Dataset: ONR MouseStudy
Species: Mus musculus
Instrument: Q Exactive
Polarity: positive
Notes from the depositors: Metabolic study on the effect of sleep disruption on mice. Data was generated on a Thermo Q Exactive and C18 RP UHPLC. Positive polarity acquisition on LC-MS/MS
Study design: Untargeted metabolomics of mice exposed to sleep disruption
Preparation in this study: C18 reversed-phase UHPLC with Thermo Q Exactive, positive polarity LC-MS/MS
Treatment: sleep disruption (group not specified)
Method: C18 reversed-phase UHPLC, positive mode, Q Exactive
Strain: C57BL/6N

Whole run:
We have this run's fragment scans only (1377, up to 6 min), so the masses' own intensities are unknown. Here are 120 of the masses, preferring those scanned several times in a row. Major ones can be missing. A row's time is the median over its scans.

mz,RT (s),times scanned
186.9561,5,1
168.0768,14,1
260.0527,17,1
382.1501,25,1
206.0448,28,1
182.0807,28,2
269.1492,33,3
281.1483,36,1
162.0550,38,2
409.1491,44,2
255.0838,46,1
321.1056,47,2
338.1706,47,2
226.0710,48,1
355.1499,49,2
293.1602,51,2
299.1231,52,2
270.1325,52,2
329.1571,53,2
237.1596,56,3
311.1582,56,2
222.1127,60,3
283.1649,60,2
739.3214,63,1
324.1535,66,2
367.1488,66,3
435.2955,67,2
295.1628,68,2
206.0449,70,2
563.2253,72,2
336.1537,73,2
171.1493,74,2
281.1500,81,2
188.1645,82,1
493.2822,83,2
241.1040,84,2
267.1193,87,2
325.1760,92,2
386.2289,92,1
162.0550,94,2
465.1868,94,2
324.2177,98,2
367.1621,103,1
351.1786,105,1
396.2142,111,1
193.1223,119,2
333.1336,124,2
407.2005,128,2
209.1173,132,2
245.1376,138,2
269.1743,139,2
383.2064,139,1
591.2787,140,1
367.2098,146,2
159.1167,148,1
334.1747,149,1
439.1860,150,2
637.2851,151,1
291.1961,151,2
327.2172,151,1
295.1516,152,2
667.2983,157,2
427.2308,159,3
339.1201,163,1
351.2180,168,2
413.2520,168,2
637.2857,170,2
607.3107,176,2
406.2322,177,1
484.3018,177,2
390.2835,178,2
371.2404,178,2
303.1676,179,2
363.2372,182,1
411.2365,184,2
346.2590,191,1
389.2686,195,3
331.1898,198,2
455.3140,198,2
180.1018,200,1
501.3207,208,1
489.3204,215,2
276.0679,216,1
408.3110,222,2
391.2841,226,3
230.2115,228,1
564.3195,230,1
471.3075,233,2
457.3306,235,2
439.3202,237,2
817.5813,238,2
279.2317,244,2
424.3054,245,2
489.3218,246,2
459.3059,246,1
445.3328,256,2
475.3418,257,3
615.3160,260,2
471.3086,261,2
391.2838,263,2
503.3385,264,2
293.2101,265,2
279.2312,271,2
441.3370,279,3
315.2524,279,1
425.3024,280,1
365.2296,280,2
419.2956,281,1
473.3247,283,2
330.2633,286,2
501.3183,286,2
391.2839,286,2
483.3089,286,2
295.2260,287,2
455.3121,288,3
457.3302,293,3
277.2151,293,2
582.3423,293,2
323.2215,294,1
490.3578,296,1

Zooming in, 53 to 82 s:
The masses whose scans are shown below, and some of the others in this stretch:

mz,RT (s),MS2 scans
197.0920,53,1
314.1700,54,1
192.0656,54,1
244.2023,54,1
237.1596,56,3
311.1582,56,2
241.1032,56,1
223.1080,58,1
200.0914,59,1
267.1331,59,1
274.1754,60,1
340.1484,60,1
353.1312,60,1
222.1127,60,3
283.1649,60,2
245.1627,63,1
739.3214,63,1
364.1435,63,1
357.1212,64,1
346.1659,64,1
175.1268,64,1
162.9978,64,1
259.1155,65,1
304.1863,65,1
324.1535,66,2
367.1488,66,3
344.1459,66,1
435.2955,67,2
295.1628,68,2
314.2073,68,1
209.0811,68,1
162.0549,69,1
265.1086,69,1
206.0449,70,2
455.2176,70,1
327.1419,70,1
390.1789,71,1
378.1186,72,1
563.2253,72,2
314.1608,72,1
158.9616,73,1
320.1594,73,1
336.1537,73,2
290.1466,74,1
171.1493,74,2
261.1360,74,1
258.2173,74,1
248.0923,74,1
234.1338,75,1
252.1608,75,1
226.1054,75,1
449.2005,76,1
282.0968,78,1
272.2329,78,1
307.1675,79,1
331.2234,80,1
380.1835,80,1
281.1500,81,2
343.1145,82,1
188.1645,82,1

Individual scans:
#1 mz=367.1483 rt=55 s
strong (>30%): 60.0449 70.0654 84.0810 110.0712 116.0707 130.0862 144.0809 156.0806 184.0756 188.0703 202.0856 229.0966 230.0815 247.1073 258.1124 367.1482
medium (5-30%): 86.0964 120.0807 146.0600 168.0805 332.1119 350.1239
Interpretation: Losses from the precursor: H2O + NH3 to 332.1119. Formula candidates: C17H23N2O7+ 0.55. If C17H23N2O7+: peaks explained: 350.1239 C17H20NO7+, 332.1119 C17H18NO6+, 258.1124 C15H16NO3+, 247.1073 C13H15N2O3+, 230.0815 C13H12NO3+, 229.0966 C13H13N2O2+, 202.0856 C12H12NO2+, 188.0703 C11H10NO2+, 184.0756 C12H10NO+, 168.0805 C12H10N+, 156.0806 C11H10N+, 146.0600 C9H8NO+, 144.0809 C10H10N+, 130.0862 C6H12NO2+, 120.0807 C8H10N+, 116.0707 C5H10NO2+, 86.0964 C5H12N+, 84.0810 C5H10N+, 70.0654 C4H8N+, 60.0449 C2H6NO+. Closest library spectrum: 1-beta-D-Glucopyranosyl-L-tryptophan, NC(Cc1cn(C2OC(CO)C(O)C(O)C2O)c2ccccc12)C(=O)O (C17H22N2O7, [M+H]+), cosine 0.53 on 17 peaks; too weak to name it.

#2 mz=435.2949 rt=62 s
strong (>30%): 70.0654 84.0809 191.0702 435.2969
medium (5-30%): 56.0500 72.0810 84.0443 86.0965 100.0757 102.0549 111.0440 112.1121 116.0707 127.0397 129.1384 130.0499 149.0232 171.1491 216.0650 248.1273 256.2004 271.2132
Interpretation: Ion formula probably C23H39N4O4+. This scan alone may not settle the call.
Assigned peaks: 56.0500 = C3H6N+; 70.0654 = C4H8N+; 72.0810 = C4H10N+; 84.0443 = C4H6NO+; 84.0809 = C5H10N+; 86.0965 = C5H12N+; 100.0757 = C5H10NO+; 102.0549 = C4H8NO2+; 111.0440 = C6H7O2+; 112.1121 = C7H14N+; 116.0707 = C5H10NO2+; 127.0397 = C6H7O3+; 129.1384 = C7H17N2+; 130.0499 = C5H8NO3+; 149.0232 = C8H5O3+; 171.1491 = C9H19N2O+; 191.0702 = C11H11O3+; 216.0650 = C12H10NO3+; 248.1273 = C14H18NO3+; 256.2004 = C13H26N3O2+; 271.2132 = C13H27N4O2+; 435.2969 = C23H39N4O4+ precursor

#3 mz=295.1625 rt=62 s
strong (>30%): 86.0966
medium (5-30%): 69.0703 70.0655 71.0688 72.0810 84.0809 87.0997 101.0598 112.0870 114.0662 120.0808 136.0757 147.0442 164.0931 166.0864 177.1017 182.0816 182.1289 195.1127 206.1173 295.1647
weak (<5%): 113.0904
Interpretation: Likely formula C15H22N2O4 ([M+H]+, ion C15H23N2O4+). Likely class: Carboxylic acids and derivatives.
Structure candidates for C15H22N2O4 [M+H]+, most likely first: Ile-Tyr, CCC(C)C(N)C(=O)NC(Cc1ccc(O)cc1)C(=O)O, p=0.07; H-Leu-Tyr-OH, CC(C)CC(N)C(=O)NC(Cc1ccc(O)cc1)C(=O)O, p=0.05; other, p=0.88
Assigned peaks: 69.0703 = C5H9+; 70.0655 = C4H8N+; 72.0810 = C4H10N+; 84.0809 = C5H10N+; 86.0966 = C5H12N+; 101.0598 = C5H9O2+; 120.0808 = C8H10N+; 136.0757 = C8H10NO+; 147.0442 = C9H7O2+; 166.0864 = C9H12NO2+; 177.1017 = C10H13N2O+; 182.0816 = C9H12NO3+; 195.1127 = C10H15N2O2+; 206.1173 = C12H16NO2+ loss of C3H7NO2; 295.1647 = C15H23N2O4+ precursor

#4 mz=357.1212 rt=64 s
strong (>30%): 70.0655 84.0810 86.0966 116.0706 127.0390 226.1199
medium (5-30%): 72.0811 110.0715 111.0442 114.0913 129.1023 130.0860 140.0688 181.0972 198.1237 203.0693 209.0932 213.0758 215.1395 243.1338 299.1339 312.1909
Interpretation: Fragments with one fitting formula: 116.0706 C5H10NO2+, 86.0966 C5H12N+, 84.0810 C5H10N+, 72.0811 C4H10N+, 70.0655 C4H8N+. Commonly read as 86.0966 (leucine or isoleucine immonium), 84.0810 (lysine or pipecolate immonium), 70.0655 (proline immonium), though other structures fit. Formula candidates: C15H22N2O6P+ 0.15. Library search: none.

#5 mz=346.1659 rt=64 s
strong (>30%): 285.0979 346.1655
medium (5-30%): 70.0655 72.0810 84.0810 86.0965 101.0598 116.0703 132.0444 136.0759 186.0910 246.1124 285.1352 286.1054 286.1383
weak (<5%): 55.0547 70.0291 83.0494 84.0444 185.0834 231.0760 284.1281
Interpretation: Fragments with one fitting formula: 116.0703 C5H10NO2+, 86.0965 C5H12N+, 84.0810 C5H10N+, 84.0444 C4H6NO+, 83.0494 C5H7O+, 72.0810 C4H10N+, 70.0655 C4H8N+, 70.0291 C3H4NO+, 55.0547 C4H7+. Commonly read as 86.0965 (leucine or isoleucine immonium), 84.0810 (lysine or pipecolate immonium), though other structures fit. Formula candidates: C19H24NO5+ 0.34. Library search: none.

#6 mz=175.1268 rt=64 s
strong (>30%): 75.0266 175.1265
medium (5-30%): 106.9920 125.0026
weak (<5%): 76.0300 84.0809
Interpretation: Likely formula C8H18N2S ([M+H]+, ion C8H19N2S+).
Structure candidates for C8H18N2S [M+H]+, most likely first: N-(2-methylsulfanylethyl)piperidin-4-amine, CSCCNC1CCNCC1, p=0.39; other, p=0.61
Assigned peaks: 75.0266 = C3H7S+; 175.1265 = C8H19N2S+ precursor

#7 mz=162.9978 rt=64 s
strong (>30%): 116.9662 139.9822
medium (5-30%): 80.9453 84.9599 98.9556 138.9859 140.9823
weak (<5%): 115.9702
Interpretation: Likely inorganic or metal-containing ion.

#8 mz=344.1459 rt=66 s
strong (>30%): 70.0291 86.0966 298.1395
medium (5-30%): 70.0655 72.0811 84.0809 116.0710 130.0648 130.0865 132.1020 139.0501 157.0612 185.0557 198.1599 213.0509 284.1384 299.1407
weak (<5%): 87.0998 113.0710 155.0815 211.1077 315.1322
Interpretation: Likely formula C14H21N3O7 ([M+H]+, ion C14H22N3O7+). This scan alone may not settle the call.
Assigned peaks: 70.0291 = C3H4NO+; 70.0655 = C4H8N+; 72.0811 = C4H10N+; 84.0809 = C5H10N+; 86.0966 = C5H12N+; 113.0710 = C5H9N2O+; 116.0710 = C5H10NO2+; 130.0648 = C9H8N+; 130.0865 = C6H12NO2+; 132.1020 = C6H14NO2+; 139.0501 = C6H7N2O2+; 155.0815 = C7H11N2O2+; 157.0612 = C6H9N2O3+; 185.0557 = C7H9N2O4+; 198.1599 = C10H20N3O+; 211.1077 = C10H15N2O3+; 213.0509 = C8H9N2O5+; 284.1384 = C13H20N2O5+•; 298.1395 = C13H20N3O5+ loss of CH2O2

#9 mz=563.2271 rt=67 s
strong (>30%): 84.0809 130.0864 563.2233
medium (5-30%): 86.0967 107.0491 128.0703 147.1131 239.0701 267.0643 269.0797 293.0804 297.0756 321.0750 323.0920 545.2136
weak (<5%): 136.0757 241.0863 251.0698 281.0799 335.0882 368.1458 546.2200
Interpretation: Likely formula C27H34N2O11 ([M+H]+, ion C27H35N2O11+).
Assigned peaks: 84.0809 = C5H10N+; 86.0967 = C5H12N+; 107.0491 = C7H7O+; 128.0703 = C6H10NO2+; 130.0864 = C6H12NO2+; 136.0757 = C8H10NO+; 147.1131 = C6H15N2O2+; 239.0701 = C15H11O3+; 241.0863 = C15H13O3+; 251.0698 = C16H11O3+; 267.0643 = C16H11O4+; 269.0797 = C16H13O4+; 281.0799 = C17H13O4+; 293.0804 = C18H13O4+; 297.0756 = C17H13O5+; 323.0920 = C19H15O5+; 335.0882 = C15H15N2O7+; 545.2136 = C27H33N2O10+ loss of H2O; 563.2233 = C27H35N2O11+ precursor

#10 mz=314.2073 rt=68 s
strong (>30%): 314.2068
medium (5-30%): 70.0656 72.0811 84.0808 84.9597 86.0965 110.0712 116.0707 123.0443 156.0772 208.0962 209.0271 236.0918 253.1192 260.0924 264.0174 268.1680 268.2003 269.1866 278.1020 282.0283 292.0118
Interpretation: Likely formula C15H27N3O4 ([M+H]+, ion C15H28N3O4+).
Structure candidates for C15H27N3O4 [M+H]+, most likely first: Val-Val-Pro, CC(C)C(N)C(=O)NC(C(=O)N1CCCC1C(=O)O)C(C)C, p=0.10; other, p=0.90
Assigned peaks: 70.0656 = C4H8N+; 72.0811 = C4H10N+; 84.0808 = C5H10N+; 86.0965 = C5H12N+; 110.0712 = C5H8N3+; 116.0707 = C5H10NO2+; 123.0443 = C7H7O2+; 156.0772 = C6H10N3O2+; 268.2003 = C14H26N3O2+ loss of CH2O2; 269.1866 = C14H25N2O3+ loss of CH3NO; 314.2068 = C15H28N3O4+ precursor

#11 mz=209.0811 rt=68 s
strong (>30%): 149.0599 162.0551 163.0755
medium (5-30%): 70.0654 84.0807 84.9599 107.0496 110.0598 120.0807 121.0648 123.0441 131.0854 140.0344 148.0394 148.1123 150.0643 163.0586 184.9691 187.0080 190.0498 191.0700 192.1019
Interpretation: Losses from the precursor: H2O to 191.0700, CH2O2 to 163.0755, C2H4O2 to 149.0599. Fragments with one fitting formula: 140.0344 C6H6NO3+, 131.0854 C10H11+, 107.0496 C7H7O+, 70.0654 C4H8N+. Formula: undetermined. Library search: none.

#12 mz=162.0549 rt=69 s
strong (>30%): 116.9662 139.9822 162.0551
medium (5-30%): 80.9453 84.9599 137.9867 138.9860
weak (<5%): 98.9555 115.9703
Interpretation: Reads as magnesium adduct ion (MgC3H12N3OS+).

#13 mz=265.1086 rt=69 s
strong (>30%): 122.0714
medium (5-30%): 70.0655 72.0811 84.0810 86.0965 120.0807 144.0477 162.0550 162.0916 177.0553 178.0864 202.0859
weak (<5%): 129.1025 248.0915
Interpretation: Fragments with one fitting formula: 120.0807 C8H10N+, 86.0965 C5H12N+, 84.0810 C5H10N+, 72.0811 C4H10N+, 70.0655 C4H8N+. Commonly read as 84.0810 (lysine or pipecolate immonium), though other structures fit. Formula candidates: C15H13N4O+ 0.16. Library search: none.

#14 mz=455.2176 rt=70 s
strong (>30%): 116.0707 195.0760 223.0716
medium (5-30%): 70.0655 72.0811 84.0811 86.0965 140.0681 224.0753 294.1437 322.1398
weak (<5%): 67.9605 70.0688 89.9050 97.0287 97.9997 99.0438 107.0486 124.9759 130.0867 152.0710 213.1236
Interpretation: Fragments with one fitting formula: 116.0707 C5H10NO2+, 86.0965 C5H12N+, 84.0811 C5H10N+, 72.0811 C4H10N+, 70.0655 C4H8N+. Commonly read as 70.0655 (proline immonium), though other structures fit. Formula: undetermined. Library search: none.

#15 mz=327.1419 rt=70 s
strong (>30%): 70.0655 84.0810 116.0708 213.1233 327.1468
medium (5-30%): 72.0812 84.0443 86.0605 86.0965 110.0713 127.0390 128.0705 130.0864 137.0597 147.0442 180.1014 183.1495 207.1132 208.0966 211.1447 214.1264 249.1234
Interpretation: Fragments with one fitting formula: 116.0708 C5H10NO2+, 86.0965 C5H12N+, 86.0605 C4H8NO+, 84.0810 C5H10N+, 84.0443 C4H6NO+, 72.0812 C4H10N+, 70.0655 C4H8N+. Commonly read as 86.0965 (leucine or isoleucine immonium), 84.0810 (lysine or pipecolate immonium), 70.0655 (proline immonium), though other structures fit. Formula: undetermined. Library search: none.

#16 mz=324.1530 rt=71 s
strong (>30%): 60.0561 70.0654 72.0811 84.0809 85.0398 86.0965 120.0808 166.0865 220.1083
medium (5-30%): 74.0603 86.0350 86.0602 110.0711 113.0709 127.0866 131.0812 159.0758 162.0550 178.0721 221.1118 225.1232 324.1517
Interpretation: Likely formula C15H21N3O5 ([M+H]+, ion C15H22N3O5+). This scan alone may not settle the call.
Assigned peaks: 70.0654 = C4H8N+; 72.0811 = C4H10N+; 74.0603 = C3H8NO+; 84.0809 = C5H10N+; 85.0398 = C3H5N2O+; 86.0602 = C4H8NO+; 86.0965 = C5H12N+; 110.0711 = C5H8N3+; 113.0709 = C5H9N2O+; 120.0808 = C8H10N+; 127.0866 = C6H11N2O+; 131.0812 = C5H11N2O2+; 159.0758 = C6H11N2O3+; 162.0550 = C9H8NO2+; 166.0865 = C9H12NO2+; 178.0721 = C6H12NO5+; 220.1083 = C11H14N3O2+; 225.1232 = C11H17N2O3+ loss of C4H5NO2; 324.1517 = C15H22N3O5+ precursor

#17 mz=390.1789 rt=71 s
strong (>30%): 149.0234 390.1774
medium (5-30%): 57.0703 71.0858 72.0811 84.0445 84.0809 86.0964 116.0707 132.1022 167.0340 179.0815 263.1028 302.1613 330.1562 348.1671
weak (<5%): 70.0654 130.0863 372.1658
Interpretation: Losses from the precursor: C2H2O to 348.1671. Fragments with one fitting formula: 132.1022 C6H14NO2+, 116.0707 C5H10NO2+, 86.0964 C5H12N+, 84.0809 C5H10N+, 84.0445 C4H6NO+, 72.0811 C4H10N+, 71.0858 C5H11+, 57.0703 C4H9+. Formula: undetermined. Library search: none.

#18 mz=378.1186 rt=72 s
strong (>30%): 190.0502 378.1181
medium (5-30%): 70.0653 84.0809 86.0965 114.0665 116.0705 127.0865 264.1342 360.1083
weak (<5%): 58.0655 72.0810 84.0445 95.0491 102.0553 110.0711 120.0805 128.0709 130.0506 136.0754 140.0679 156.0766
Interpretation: Losses from the precursor: H2O to 360.1083. Fragments with one fitting formula: 130.0506 C5H8NO3+, 128.0709 C6H10NO2+, 120.0805 C8H10N+, 116.0705 C5H10NO2+, 102.0553 C4H8NO2+, 86.0965 C5H12N+, 84.0809 C5H10N+, 84.0445 C4H6NO+, 72.0810 C4H10N+, 70.0653 C4H8N+. Commonly read as 86.0965 (leucine or isoleucine immonium), 84.0809 (lysine or pipecolate immonium), 70.0653 (proline immonium), though other structures fit. Formula candidates: C16H22ClN3NaO4+ 0.08. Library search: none.

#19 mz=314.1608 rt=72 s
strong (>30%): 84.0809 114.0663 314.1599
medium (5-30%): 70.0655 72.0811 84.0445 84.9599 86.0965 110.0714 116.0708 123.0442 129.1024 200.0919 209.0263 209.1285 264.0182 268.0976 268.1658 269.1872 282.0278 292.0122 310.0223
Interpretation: Ion formula probably C16H20N5O2+. The call may need more than this one scan.
Assigned peaks: 70.0655 = C4H8N+; 72.0811 = C4H10N+; 84.0445 = C4H6NO+; 84.0809 = C5H10N+; 86.0965 = C5H12N+; 110.0714 = C5H8N3+; 114.0663 = C4H8N3O+; 116.0708 = C5H10NO2+; 123.0442 = C7H7O2+; 129.1024 = C6H13N2O+; 200.0919 = C10H10N5+; 209.1285 = C11H17N2O2+; 314.1599 = C16H20N5O2+ precursor

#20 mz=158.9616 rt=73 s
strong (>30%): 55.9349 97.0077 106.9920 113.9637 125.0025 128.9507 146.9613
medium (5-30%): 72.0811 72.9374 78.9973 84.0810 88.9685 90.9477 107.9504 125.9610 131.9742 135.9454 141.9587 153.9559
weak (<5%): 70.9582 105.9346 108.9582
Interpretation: Likely salt cluster ion.

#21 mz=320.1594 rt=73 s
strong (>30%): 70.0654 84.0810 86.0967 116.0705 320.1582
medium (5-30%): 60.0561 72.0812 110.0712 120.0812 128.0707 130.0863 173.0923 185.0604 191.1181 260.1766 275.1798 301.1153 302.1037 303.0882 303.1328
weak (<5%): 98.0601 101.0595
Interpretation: Ion formula probably C16H22N3O4+. This scan alone may not settle the call.
Assigned peaks: 70.0654 = C4H8N+; 72.0812 = C4H10N+; 84.0810 = C5H10N+; 86.0967 = C5H12N+; 98.0601 = C5H8NO+; 101.0595 = C5H9O2+; 110.0712 = C5H8N3+; 116.0705 = C5H10NO2+; 120.0812 = C8H10N+; 128.0707 = C6H10NO2+; 130.0863 = C6H12NO2+; 173.0923 = C7H13N2O3+; 185.0604 = C12H9O2+; 191.1181 = C11H15N2O+; 303.1328 = C16H19N2O4+ loss of NH3; 320.1582 = C16H22N3O4+ precursor

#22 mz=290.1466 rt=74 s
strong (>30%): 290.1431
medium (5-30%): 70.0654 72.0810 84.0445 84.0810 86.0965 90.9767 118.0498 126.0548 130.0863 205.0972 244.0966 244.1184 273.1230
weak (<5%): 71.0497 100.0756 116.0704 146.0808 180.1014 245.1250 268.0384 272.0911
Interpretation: Losses from the precursor: CH3NO to 245.1250. Fragments with one fitting formula: 146.0808 C6H12NO3+, 118.0498 C4H8NO3+, 116.0704 C5H10NO2+, 86.0965 C5H12N+, 84.0810 C5H10N+, 84.0445 C4H6NO+, 72.0810 C4H10N+, 71.0497 C4H7O+, 70.0654 C4H8N+. Commonly read as 86.0965 (leucine or isoleucine immonium), 84.0810 (lysine or pipecolate immonium), 84.0445 (glutamate or glutamine fragment), though other structures fit. Formula: undetermined. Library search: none.

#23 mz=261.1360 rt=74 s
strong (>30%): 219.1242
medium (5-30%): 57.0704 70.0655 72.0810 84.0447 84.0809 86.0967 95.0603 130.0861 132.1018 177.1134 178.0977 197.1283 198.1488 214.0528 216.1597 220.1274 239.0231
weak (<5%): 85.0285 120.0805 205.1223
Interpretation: Fragments with one fitting formula: 95.0603 C5H7N2+, 86.0967 C5H12N+, 84.0809 C5H10N+, 84.0447 C4H6NO+, 72.0810 C4H10N+, 70.0655 C4H8N+, 57.0704 C4H9+. Commonly read as 86.0967 (leucine or isoleucine immonium), 84.0809 (lysine or pipecolate immonium), though other structures fit. Formula: undetermined. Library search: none.

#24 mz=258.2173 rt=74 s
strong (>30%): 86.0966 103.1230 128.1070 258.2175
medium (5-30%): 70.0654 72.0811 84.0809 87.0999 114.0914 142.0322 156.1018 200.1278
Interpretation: Likely formula C13H27N3O2 ([M+H]+, ion C13H28N3O2+).
Assigned peaks: 70.0654 = C4H8N+; 72.0811 = C4H10N+; 84.0809 = C5H10N+; 86.0966 = C5H12N+; 103.1230 = C5H15N2+; 114.0914 = C6H12NO+; 128.1070 = C7H14NO+; 156.1018 = C8H14NO2+; 258.2175 = C13H28N3O2+ precursor

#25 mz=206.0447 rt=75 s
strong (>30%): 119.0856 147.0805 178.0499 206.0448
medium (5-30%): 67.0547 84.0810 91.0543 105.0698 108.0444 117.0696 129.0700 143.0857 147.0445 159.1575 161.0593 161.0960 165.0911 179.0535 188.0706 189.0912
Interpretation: [M+H]+ of C10H7NO4, probably xanthurenic acid, O=C(O)c1cc(O)c2cccc(O)c2n1.

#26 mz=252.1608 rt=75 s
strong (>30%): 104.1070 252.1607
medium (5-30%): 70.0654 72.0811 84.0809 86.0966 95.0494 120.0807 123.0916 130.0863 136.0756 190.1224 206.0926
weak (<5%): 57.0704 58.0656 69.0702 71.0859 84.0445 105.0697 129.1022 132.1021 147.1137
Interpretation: Ion formula probably C14H22NO3+. This scan alone may not settle the call.
Assigned peaks: 57.0704 = C4H9+; 58.0656 = C3H8N+; 69.0702 = C5H9+; 70.0654 = C4H8N+; 71.0859 = C5H11+; 72.0811 = C4H10N+; 84.0445 = C4H6NO+; 84.0809 = C5H10N+; 86.0966 = C5H12N+; 95.0494 = C6H7O+; 104.1070 = C5H14NO+; 105.0697 = C8H9+; 120.0807 = C8H10N+; 130.0863 = C6H12NO2+; 132.1021 = C6H14NO2+; 136.0756 = C8H10NO+; 190.1224 = C12H16NO+ loss of C2H6O2; 206.0926 = C12H14O3+•; 252.1607 = C14H22NO3+ precursor

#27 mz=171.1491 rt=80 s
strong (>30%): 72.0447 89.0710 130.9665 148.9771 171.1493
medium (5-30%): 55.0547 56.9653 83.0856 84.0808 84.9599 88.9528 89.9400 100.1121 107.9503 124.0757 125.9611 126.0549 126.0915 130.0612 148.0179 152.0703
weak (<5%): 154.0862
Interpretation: Ion formula probably C9H19N2O+.

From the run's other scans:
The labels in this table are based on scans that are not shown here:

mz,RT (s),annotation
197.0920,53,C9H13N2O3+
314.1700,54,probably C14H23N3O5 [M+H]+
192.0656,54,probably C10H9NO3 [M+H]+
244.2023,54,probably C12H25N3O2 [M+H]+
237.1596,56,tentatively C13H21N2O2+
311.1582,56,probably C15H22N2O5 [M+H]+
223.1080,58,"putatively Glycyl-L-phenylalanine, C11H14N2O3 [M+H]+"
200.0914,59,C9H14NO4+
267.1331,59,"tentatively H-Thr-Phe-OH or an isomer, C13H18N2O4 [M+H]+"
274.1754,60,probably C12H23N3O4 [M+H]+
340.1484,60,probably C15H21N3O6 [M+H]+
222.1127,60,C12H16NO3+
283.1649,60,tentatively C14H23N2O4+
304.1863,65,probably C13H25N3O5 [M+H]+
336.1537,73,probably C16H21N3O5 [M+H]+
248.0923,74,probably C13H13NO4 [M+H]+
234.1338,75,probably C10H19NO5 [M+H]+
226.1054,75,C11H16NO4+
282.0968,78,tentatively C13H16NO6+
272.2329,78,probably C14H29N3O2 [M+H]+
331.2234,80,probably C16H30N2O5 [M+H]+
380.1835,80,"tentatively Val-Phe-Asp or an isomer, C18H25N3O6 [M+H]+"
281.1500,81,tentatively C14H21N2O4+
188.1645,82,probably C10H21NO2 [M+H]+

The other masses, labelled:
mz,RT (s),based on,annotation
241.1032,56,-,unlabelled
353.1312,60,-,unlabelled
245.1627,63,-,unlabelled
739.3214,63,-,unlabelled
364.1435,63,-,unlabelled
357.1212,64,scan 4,unlabelled
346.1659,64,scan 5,unlabelled
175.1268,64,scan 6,probably C8H18N2S [M+H]+
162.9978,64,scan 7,probably an inorganic or metal-containing ion
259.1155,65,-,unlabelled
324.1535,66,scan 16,probably C15H21N3O5 [M+H]+
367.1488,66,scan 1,unlabelled
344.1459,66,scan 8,probably C14H21N3O7 [M+H]+
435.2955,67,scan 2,tentatively C23H39N4O4+
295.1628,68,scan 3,probably C15H22N2O4 [M+H]+
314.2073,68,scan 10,probably C15H27N3O4 [M+H]+
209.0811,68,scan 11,unlabelled
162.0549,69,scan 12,probably a magnesium adduct ion
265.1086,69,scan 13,unlabelled
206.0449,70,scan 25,"likely xanthurenic acid, C10H7NO4 [M+H]+"
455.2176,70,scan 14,unlabelled
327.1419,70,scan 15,unlabelled
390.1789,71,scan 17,unlabelled
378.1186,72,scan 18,unlabelled
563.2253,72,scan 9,probably C27H34N2O11 [M+H]+
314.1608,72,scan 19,tentatively C16H20N5O2+
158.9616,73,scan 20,probably a salt cluster ion
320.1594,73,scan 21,tentatively C16H22N3O4+
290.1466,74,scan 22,unlabelled
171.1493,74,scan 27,tentatively C9H19N2O+
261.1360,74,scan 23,unlabelled
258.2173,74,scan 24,probably C13H27N3O2 [M+H]+
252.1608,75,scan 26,tentatively C14H22NO3+
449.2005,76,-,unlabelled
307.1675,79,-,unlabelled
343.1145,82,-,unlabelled